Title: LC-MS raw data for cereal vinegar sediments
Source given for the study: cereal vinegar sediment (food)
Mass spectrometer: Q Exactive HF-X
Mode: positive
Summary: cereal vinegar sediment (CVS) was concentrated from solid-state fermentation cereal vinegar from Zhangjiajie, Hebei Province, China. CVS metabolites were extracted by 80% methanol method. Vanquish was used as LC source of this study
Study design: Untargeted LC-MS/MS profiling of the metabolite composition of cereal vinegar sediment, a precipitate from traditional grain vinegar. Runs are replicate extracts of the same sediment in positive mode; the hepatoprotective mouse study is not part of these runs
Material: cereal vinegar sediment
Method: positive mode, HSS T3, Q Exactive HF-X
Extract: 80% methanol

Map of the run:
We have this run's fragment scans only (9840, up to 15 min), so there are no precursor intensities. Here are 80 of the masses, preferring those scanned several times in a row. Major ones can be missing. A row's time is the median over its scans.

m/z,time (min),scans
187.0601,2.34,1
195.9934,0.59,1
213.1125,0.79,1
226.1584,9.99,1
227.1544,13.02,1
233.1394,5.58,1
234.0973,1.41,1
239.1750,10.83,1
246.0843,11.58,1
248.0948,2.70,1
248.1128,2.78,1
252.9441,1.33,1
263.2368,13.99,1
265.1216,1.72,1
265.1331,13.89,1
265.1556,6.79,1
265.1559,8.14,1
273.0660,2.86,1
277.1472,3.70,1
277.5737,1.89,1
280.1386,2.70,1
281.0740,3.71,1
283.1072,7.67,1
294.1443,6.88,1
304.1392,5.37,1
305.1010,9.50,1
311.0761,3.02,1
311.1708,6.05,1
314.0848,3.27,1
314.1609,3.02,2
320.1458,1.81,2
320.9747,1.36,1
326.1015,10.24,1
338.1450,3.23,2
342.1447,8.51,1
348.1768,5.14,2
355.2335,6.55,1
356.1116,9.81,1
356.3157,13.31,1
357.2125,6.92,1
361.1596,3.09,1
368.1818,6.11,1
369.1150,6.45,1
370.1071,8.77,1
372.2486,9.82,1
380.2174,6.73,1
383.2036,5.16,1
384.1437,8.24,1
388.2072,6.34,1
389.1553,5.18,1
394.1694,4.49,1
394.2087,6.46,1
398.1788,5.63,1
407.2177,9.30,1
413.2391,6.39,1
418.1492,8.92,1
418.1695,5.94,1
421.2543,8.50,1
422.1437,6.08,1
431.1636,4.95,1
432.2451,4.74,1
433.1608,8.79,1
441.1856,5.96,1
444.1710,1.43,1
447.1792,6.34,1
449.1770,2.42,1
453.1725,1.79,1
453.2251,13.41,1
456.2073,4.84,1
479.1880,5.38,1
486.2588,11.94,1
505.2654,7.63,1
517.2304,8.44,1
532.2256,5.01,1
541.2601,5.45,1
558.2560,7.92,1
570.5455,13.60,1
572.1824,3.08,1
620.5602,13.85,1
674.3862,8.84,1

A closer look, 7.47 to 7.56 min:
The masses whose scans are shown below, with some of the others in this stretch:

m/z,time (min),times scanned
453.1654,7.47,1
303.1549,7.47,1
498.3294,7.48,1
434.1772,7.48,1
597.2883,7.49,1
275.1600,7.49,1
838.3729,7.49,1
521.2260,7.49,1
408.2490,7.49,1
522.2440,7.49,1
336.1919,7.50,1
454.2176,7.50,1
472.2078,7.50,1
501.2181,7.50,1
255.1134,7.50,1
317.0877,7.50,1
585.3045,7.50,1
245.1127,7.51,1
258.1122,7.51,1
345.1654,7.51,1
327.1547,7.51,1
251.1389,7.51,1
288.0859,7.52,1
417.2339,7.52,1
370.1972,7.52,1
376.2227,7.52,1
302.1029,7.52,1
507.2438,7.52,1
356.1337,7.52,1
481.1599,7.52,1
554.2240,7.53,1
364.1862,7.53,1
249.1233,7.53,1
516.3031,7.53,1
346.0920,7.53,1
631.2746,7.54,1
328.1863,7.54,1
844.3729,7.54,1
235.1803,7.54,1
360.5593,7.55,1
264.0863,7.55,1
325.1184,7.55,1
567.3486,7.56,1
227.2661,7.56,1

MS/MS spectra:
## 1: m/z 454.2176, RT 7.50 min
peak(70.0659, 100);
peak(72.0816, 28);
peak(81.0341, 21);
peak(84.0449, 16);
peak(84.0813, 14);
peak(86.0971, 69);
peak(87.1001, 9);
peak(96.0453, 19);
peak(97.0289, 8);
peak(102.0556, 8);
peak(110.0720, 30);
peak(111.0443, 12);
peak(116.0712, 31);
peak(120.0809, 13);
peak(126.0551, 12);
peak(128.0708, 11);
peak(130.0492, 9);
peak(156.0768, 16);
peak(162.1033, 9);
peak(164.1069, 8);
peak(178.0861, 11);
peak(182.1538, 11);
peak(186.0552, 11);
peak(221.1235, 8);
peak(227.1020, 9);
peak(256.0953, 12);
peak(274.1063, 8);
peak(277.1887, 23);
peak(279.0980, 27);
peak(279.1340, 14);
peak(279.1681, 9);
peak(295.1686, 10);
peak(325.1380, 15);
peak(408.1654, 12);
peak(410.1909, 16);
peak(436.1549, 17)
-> By mass alone: 162.1033 C9H12N3+, 128.0708 C6H10NO2+, 126.0551 C6H8NO2+, 120.0809 C8H10N+, 116.0712 C5H10NO2+, 111.0443 C6H7O2+, 110.0720 C5H8N3+, 102.0556 C4H8NO2+, 97.0289 C5H5O2+, 96.0453 C5H6NO+, 86.0971 C5H12N+, 84.0813 C5H10N+, 84.0449 C4H6NO+, 81.0341 C5H5O+, 72.0816 C4H10N+, 70.0659 C4H8N+. Possible markers: 110.0720 (histidine immonium), 86.0971 (leucine or isoleucine immonium), 84.0449 (glutamate or glutamine fragment).

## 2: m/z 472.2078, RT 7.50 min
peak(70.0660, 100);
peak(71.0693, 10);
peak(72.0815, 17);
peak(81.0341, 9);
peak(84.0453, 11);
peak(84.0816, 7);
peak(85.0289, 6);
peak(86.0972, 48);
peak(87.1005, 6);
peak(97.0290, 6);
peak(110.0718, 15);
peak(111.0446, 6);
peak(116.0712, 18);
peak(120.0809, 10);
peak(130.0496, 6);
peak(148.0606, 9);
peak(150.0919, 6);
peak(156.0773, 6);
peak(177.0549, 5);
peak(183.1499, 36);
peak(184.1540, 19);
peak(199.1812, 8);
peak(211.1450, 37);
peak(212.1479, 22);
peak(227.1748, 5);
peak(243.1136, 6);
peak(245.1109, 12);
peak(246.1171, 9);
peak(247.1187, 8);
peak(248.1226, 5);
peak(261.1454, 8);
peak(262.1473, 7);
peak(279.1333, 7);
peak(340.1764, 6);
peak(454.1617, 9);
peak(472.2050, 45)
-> Tentative formulas, best first: C24H30N3O7+ 0.44. By mass alone: 156.0773 C6H10N3O2+, 150.0919 C9H12NO+, 120.0809 C8H10N+, 116.0712 C5H10NO2+, 111.0446 C6H7O2+, 110.0718 C5H8N3+, 97.0290 C5H5O2+, 86.0972 C5H12N+, 85.0289 C4H5O2+, 84.0816 C5H10N+, 84.0453 C4H6NO+, 81.0341 C5H5O+, 72.0815 C4H10N+, 70.0660 C4H8N+. Possible markers: 110.0718 (histidine immonium), 86.0972 (leucine or isoleucine immonium), 70.0660 (proline immonium).

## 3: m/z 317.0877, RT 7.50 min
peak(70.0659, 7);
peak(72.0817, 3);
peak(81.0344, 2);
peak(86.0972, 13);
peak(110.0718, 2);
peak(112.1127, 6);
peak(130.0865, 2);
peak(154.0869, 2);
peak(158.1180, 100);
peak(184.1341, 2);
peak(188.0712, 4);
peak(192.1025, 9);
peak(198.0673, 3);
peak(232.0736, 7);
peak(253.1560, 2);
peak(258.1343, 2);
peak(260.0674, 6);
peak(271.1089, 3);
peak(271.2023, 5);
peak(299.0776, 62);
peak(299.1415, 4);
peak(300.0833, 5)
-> Neutral losses: H2O to 299.0776. By mass alone: 112.1127 C7H14N+, 86.0972 C5H12N+, 70.0659 C4H8N+.

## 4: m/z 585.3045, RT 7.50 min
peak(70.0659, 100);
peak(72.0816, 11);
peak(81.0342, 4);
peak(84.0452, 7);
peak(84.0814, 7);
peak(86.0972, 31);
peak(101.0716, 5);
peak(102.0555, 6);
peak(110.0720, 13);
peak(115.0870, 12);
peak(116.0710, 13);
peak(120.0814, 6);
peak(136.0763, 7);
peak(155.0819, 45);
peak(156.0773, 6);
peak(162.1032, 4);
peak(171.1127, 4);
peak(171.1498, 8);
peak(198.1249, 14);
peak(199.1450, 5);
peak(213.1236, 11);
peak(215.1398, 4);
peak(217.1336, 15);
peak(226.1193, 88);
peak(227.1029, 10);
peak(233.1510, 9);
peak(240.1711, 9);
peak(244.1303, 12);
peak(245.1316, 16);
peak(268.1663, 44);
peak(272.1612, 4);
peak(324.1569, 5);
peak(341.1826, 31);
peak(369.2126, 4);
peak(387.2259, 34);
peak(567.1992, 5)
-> By mass alone: 171.1498 C9H19N2O+, 156.0773 C6H10N3O2+, 155.0819 C7H11N2O2+, 136.0763 C8H10NO+, 120.0814 C8H10N+, 116.0710 C5H10NO2+, 115.0870 C5H11N2O+, 110.0720 C5H8N3+, 102.0555 C4H8NO2+, 101.0716 C4H9N2O+, 86.0972 C5H12N+, 84.0814 C5H10N+, 84.0452 C4H6NO+, 72.0816 C4H10N+, 70.0659 C4H8N+. Possible markers: 86.0972 (leucine or isoleucine immonium), 70.0659 (proline immonium).

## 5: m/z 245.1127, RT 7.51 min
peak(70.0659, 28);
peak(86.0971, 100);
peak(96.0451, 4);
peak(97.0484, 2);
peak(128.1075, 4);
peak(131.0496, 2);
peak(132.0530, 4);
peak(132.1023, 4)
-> Tentative composition C10H17N2O5+. (p = 0.63). Likely class: Carboxylic acids and derivatives.
Candidates for C10H16N2O5 [M+H]+, with the chance of each:
Prolylglutamic acid, O=C(O)CCC(NC(=O)C1CCCN1)C(=O)O 0.13
Glu-Pro, NC(CCC(=O)O)C(=O)N1CCCC1C(=O)O 0.03
not listed 0.84
Fragment ions:
132.1023: C6H14NO2+ (C4H3NO3 lost)
96.0451: C5H6NO+ (C5H11NO4 lost)
86.0971: C5H12N+ (C5H5NO5 lost)
70.0659: C4H8N+ (C6H9NO5 lost)

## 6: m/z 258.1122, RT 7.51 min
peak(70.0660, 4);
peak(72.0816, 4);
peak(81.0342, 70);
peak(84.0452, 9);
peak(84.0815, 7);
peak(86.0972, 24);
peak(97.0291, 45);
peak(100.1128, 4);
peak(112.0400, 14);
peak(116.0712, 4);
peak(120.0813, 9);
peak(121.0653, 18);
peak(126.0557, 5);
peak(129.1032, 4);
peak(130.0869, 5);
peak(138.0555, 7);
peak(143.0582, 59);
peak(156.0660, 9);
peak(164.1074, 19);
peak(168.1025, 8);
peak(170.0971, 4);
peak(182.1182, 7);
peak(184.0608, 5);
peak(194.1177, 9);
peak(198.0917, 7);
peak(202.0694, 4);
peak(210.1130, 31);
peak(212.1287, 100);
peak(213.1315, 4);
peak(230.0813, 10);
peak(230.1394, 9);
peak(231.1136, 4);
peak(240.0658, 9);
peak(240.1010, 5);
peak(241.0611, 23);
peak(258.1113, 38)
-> Ion formula C15H16NO3+; adduct and structure open. This ion alone may not settle the call. (p = 0.97).
Fragment ions:
258.1113: C15H16NO3+ (precursor)
230.0813: C13H12NO3+ (C2H4 lost)
198.0917: C13H12NO+ (C2H4O2 lost)
156.0660: C7H10NO3+ (C8H6 lost)
138.0555: C7H8NO2+ (C8H8O lost)
126.0557: C6H8NO2+ (C9H8O lost)
121.0653: C8H9O+ (C7H7NO2 lost)
120.0813: C8H10N+ (C7H6O3 lost)
116.0712: C5H10NO2+ (C10H6O lost)
112.0400: C5H6NO2+ (C10H10O lost)
97.0291: C5H5O2+ (C10H11NO lost)
84.0815: C5H10N+ (C10H6O3 lost)
84.0452: C4H6NO+ (C11H10O2 lost)
81.0342: C5H5O+ (C10H11NO2 lost)
70.0660: C4H8N+ (C11H8O3 lost)

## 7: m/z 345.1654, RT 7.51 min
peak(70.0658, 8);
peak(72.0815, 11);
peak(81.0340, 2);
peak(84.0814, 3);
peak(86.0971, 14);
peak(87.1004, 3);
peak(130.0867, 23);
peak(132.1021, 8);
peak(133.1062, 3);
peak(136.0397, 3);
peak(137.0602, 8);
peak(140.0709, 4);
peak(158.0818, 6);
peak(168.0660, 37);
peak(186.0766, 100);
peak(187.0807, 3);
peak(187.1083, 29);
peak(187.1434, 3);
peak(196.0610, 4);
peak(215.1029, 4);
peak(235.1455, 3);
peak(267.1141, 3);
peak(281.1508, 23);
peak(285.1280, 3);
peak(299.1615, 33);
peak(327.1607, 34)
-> Ion C15H25N2O7+, likely [M+H]+ of C15H24N2O7; structure open. (p = 0.97). Likely class: Carboxylic acids and derivatives.
Fragment ions:
299.1615: C14H23N2O5+ (CH2O2 lost)
281.1508: C14H21N2O4+ (CH2O2 + H2O lost)
187.1083: C8H15N2O3+ (C7H10O4 lost)
186.0766: C8H12NO4+ (C7H13NO3 lost)
168.0660: C8H10NO3+ (C7H15NO4 lost)
158.0818: C7H12NO3+ (C8H13NO4 lost)
140.0709: C7H10NO2+
137.0602: C8H9O2+
132.1021: C6H14NO2+
130.0867: C6H12NO2+
86.0971: C5H12N+
72.0815: C4H10N+
70.0658: C4H8N+

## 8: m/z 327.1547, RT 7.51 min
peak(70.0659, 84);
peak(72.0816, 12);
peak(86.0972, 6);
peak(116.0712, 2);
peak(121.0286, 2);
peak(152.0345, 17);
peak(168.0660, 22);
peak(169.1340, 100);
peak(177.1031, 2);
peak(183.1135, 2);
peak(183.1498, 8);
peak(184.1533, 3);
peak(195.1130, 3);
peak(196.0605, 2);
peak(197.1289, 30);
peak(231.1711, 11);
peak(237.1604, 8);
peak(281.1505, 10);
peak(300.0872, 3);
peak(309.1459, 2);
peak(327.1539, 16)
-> Ion C15H23N2O6+, likely [M+H]+ of C15H22N2O6; structure open. (p = 0.86).
Fragment ions:
327.1539: C15H23N2O6+ (precursor)
281.1505: C14H21N2O4+ (CH2O2 lost)
237.1604: C13H21N2O2+ (C2H2O4 lost)
197.1289: C10H17N2O2+ (C5H6O4 lost)
183.1498: C10H19N2O+ (C5H4O5 lost)
169.1340: C9H17N2O+ (C6H6O5 lost)
168.0660: C8H10NO3+ (C7H13NO3 lost)
152.0345: C7H6NO3+ (C8H17NO3 lost)
86.0972: C5H12N+
72.0816: C4H10N+
70.0659: C4H8N+

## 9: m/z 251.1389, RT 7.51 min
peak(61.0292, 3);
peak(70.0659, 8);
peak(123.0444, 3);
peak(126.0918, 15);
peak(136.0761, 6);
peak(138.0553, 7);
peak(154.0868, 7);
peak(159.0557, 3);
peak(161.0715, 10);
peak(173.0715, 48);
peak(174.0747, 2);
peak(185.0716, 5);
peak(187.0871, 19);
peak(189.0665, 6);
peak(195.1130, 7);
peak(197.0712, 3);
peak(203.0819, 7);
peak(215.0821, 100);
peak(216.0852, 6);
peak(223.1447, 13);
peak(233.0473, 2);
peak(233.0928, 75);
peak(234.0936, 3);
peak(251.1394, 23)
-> Tentative composition C13H19N2O3+.

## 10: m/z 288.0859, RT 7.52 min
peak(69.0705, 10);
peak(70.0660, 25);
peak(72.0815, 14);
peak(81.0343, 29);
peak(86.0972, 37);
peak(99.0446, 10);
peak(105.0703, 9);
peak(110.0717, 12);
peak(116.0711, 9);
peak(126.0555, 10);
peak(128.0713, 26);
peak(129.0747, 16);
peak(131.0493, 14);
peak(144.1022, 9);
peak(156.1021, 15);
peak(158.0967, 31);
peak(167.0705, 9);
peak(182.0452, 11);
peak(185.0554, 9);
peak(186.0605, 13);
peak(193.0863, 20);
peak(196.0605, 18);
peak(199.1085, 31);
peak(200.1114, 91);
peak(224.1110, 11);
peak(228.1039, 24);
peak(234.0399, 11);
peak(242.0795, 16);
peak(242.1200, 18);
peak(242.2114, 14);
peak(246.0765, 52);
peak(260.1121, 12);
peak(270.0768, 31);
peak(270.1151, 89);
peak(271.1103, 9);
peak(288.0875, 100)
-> Tentative composition C15H14NO5+. A better scan would help confirm this.

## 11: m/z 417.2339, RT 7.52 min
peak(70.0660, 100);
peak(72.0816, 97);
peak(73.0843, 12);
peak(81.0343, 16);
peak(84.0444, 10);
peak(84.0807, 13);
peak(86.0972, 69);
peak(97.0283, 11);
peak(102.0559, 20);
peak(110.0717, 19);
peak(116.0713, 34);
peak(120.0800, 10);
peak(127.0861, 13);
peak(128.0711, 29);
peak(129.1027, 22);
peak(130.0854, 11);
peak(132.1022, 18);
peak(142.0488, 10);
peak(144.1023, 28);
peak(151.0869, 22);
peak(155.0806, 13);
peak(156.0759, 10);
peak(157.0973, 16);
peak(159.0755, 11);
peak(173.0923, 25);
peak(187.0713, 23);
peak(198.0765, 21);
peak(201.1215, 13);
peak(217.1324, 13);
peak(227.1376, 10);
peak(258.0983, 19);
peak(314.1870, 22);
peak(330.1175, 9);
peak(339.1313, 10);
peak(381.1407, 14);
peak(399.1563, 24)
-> Tentative formulas, best first: C18H33N4O7+ 0.15. By mass alone: 173.0923 C7H13N2O3+, 151.0869 C8H11N2O+, 144.1023 C7H14NO2+, 132.1022 C6H14NO2+, 129.1027 C6H13N2O+, 128.0711 C6H10NO2+, 116.0713 C5H10NO2+, 110.0717 C5H8N3+, 102.0559 C4H8NO2+, 86.0972 C5H12N+, 84.0807 C5H10N+, 84.0444 C4H6NO+, 81.0343 C5H5O+, 72.0816 C4H10N+, 70.0660 C4H8N+. Possible markers: 110.0717 (histidine immonium), 86.0972 (leucine or isoleucine immonium), 70.0660 (proline immonium).

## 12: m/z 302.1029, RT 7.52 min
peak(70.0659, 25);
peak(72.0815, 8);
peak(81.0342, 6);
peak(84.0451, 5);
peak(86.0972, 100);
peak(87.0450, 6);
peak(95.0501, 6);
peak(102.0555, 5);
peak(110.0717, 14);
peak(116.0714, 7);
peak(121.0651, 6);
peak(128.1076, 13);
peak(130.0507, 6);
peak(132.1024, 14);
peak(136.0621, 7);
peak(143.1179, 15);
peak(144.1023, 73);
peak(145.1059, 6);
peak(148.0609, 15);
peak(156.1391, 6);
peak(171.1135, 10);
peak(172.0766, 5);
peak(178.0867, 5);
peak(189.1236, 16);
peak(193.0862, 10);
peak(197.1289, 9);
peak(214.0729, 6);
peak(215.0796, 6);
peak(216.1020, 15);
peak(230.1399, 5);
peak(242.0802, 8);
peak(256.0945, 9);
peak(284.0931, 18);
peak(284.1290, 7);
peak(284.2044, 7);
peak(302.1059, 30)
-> Tentative composition C16H16NO5+. This ion alone may not settle the call.

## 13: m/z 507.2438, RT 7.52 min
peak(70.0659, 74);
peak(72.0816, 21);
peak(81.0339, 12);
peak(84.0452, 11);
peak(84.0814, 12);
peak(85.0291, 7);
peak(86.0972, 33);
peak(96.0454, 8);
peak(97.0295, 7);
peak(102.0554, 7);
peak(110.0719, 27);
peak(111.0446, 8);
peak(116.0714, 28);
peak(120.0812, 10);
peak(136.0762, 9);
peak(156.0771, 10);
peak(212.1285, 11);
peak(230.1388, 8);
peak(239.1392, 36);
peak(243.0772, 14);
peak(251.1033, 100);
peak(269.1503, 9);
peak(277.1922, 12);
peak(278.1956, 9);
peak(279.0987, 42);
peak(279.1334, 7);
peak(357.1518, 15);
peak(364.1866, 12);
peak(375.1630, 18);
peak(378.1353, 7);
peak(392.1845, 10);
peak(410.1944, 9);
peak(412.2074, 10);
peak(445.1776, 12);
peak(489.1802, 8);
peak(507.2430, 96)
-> By mass alone: 156.0771 C6H10N3O2+, 136.0762 C8H10NO+, 120.0812 C8H10N+, 116.0714 C5H10NO2+, 111.0446 C6H7O2+, 110.0719 C5H8N3+, 102.0554 C4H8NO2+, 96.0454 C5H6NO+, 86.0972 C5H12N+, 85.0291 C4H5O2+, 84.0814 C5H10N+, 84.0452 C4H6NO+, 81.0339 C5H5O+, 72.0816 C4H10N+, 70.0659 C4H8N+. Possible markers: 110.0719 (histidine immonium), 86.0972 (leucine or isoleucine immonium), 70.0659 (proline immonium).

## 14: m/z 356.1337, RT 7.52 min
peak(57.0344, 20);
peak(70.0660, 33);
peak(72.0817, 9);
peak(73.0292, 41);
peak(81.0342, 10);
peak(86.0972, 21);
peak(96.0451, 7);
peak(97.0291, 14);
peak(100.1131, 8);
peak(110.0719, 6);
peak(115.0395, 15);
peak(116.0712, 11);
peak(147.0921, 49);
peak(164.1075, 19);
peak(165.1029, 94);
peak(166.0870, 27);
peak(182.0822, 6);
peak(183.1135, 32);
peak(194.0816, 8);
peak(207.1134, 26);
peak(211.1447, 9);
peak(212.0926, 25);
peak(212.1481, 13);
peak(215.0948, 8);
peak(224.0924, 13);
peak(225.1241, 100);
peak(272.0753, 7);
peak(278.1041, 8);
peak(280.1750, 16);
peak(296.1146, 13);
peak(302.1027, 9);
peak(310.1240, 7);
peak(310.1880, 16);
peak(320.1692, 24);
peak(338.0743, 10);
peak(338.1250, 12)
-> Ion formula C16H22NO8+; adduct and structure open. A better scan would help confirm this. Much of the strong signal is not assigned to this ion.

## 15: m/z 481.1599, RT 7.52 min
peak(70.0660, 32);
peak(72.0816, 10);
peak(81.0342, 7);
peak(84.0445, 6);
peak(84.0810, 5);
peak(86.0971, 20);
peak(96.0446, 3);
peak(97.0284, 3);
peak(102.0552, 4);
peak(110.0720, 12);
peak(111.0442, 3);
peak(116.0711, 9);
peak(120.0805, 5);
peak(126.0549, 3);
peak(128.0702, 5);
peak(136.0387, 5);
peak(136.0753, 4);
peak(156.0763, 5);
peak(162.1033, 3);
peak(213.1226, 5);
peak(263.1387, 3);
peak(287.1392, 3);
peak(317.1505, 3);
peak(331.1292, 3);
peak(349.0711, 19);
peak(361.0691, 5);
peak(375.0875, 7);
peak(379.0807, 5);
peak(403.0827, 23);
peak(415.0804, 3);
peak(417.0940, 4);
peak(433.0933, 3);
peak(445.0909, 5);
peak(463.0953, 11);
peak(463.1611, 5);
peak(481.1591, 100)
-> By mass alone: 162.1033 C9H12N3+, 116.0711 C5H10NO2+, 111.0442 C6H7O2+, 110.0720 C5H8N3+, 102.0552 C4H8NO2+, 97.0284 C5H5O2+, 96.0446 C5H6NO+, 86.0971 C5H12N+, 84.0810 C5H10N+, 84.0445 C4H6NO+, 81.0342 C5H5O+, 72.0816 C4H10N+, 70.0660 C4H8N+. Possible markers: 110.0720 (histidine immonium), 86.0971 (leucine or isoleucine immonium), 84.0810 (lysine or pipecolate immonium).

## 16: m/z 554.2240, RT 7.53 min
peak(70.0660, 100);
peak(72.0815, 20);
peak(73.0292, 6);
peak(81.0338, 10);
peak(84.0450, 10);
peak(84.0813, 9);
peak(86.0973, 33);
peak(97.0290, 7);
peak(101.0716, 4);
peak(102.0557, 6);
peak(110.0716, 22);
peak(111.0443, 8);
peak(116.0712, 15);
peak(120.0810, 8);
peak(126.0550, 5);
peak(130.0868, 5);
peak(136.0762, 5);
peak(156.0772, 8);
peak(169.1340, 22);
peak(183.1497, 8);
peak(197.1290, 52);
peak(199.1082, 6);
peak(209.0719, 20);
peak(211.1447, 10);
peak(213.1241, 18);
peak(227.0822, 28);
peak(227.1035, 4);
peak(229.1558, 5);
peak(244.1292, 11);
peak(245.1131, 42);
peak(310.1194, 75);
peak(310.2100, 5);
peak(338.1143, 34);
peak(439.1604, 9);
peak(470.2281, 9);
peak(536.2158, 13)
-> Tentative composition C27H32N5O8+. (p = 0.57).
Fragment ions:
536.2158: C27H30N5O7+ (H2O lost)
338.1143: C18H16N3O4+
310.1194: C17H16N3O3+
245.1131: C8H15N5O4+•
229.1558: C11H21N2O3+
227.1035: C10H15N2O4+
227.0822: C13H11N2O2+
213.1241: C10H17N2O3+
211.1447: C11H19N2O2+
209.0719: C13H9N2O+
199.1082: C9H15N2O3+
197.1290: C10H17N2O2+
183.1497: C10H19N2O+
169.1340: C9H17N2O+
156.0772: C6H10N3O2+
136.0762: C8H10NO+
130.0868: C6H12NO2+
126.0550: C6H8NO2+
120.0810: C8H10N+
116.0712: C5H10NO2+
111.0443: C6H7O2+
110.0716: C5H8N3+
102.0557: C4H8NO2+
101.0716: C4H9N2O+
97.0290: C5H5O2+
86.0973: C5H12N+
84.0813: C5H10N+
84.0450: C4H6NO+
81.0338: C5H5O+
73.0292: C3H5O2+
72.0815: C4H10N+
70.0660: C4H8N+

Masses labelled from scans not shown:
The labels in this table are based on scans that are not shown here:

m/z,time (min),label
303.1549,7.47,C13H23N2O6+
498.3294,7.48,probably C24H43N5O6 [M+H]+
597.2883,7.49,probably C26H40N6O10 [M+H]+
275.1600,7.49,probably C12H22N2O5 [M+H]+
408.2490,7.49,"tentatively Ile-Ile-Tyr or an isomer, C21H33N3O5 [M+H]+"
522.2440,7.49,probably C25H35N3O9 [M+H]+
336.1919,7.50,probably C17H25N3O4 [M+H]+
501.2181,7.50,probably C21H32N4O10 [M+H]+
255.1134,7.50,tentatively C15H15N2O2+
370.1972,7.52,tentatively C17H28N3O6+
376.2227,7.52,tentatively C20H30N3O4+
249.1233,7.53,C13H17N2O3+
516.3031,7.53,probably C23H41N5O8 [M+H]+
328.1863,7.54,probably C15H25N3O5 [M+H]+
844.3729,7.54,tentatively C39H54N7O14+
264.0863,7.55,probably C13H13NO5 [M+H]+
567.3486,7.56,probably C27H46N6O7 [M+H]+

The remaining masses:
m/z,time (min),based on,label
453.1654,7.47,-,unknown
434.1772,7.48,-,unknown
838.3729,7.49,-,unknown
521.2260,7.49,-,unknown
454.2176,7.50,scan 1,unknown
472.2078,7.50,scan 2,unknown
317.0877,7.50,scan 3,unknown
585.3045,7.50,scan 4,unknown
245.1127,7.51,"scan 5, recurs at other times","tentatively C10H17N2O5+ (perhaps background, or a peak's tail)"
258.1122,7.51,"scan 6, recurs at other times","probably C15H16NO3+ (perhaps background, or a peak's tail)"
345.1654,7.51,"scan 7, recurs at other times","probably C15H24N2O7 [M+H]+ (perhaps background, or a peak's tail)"
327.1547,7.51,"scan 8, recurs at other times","probably C15H22N2O6 [M+H]+ (perhaps background, or a peak's tail)"
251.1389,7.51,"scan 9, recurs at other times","tentatively C13H19N2O3+ (perhaps background, or a peak's tail)"
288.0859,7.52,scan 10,tentatively C15H14NO5+
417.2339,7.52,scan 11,unknown
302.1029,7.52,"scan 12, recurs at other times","tentatively C16H16NO5+ (perhaps background, or a peak's tail)"
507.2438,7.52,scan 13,unknown
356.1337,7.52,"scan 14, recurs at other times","probably C16H22NO8+ (the spectrum may be mixed) (perhaps background, or a peak's tail)"
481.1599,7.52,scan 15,unknown
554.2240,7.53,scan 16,tentatively C27H32N5O8+
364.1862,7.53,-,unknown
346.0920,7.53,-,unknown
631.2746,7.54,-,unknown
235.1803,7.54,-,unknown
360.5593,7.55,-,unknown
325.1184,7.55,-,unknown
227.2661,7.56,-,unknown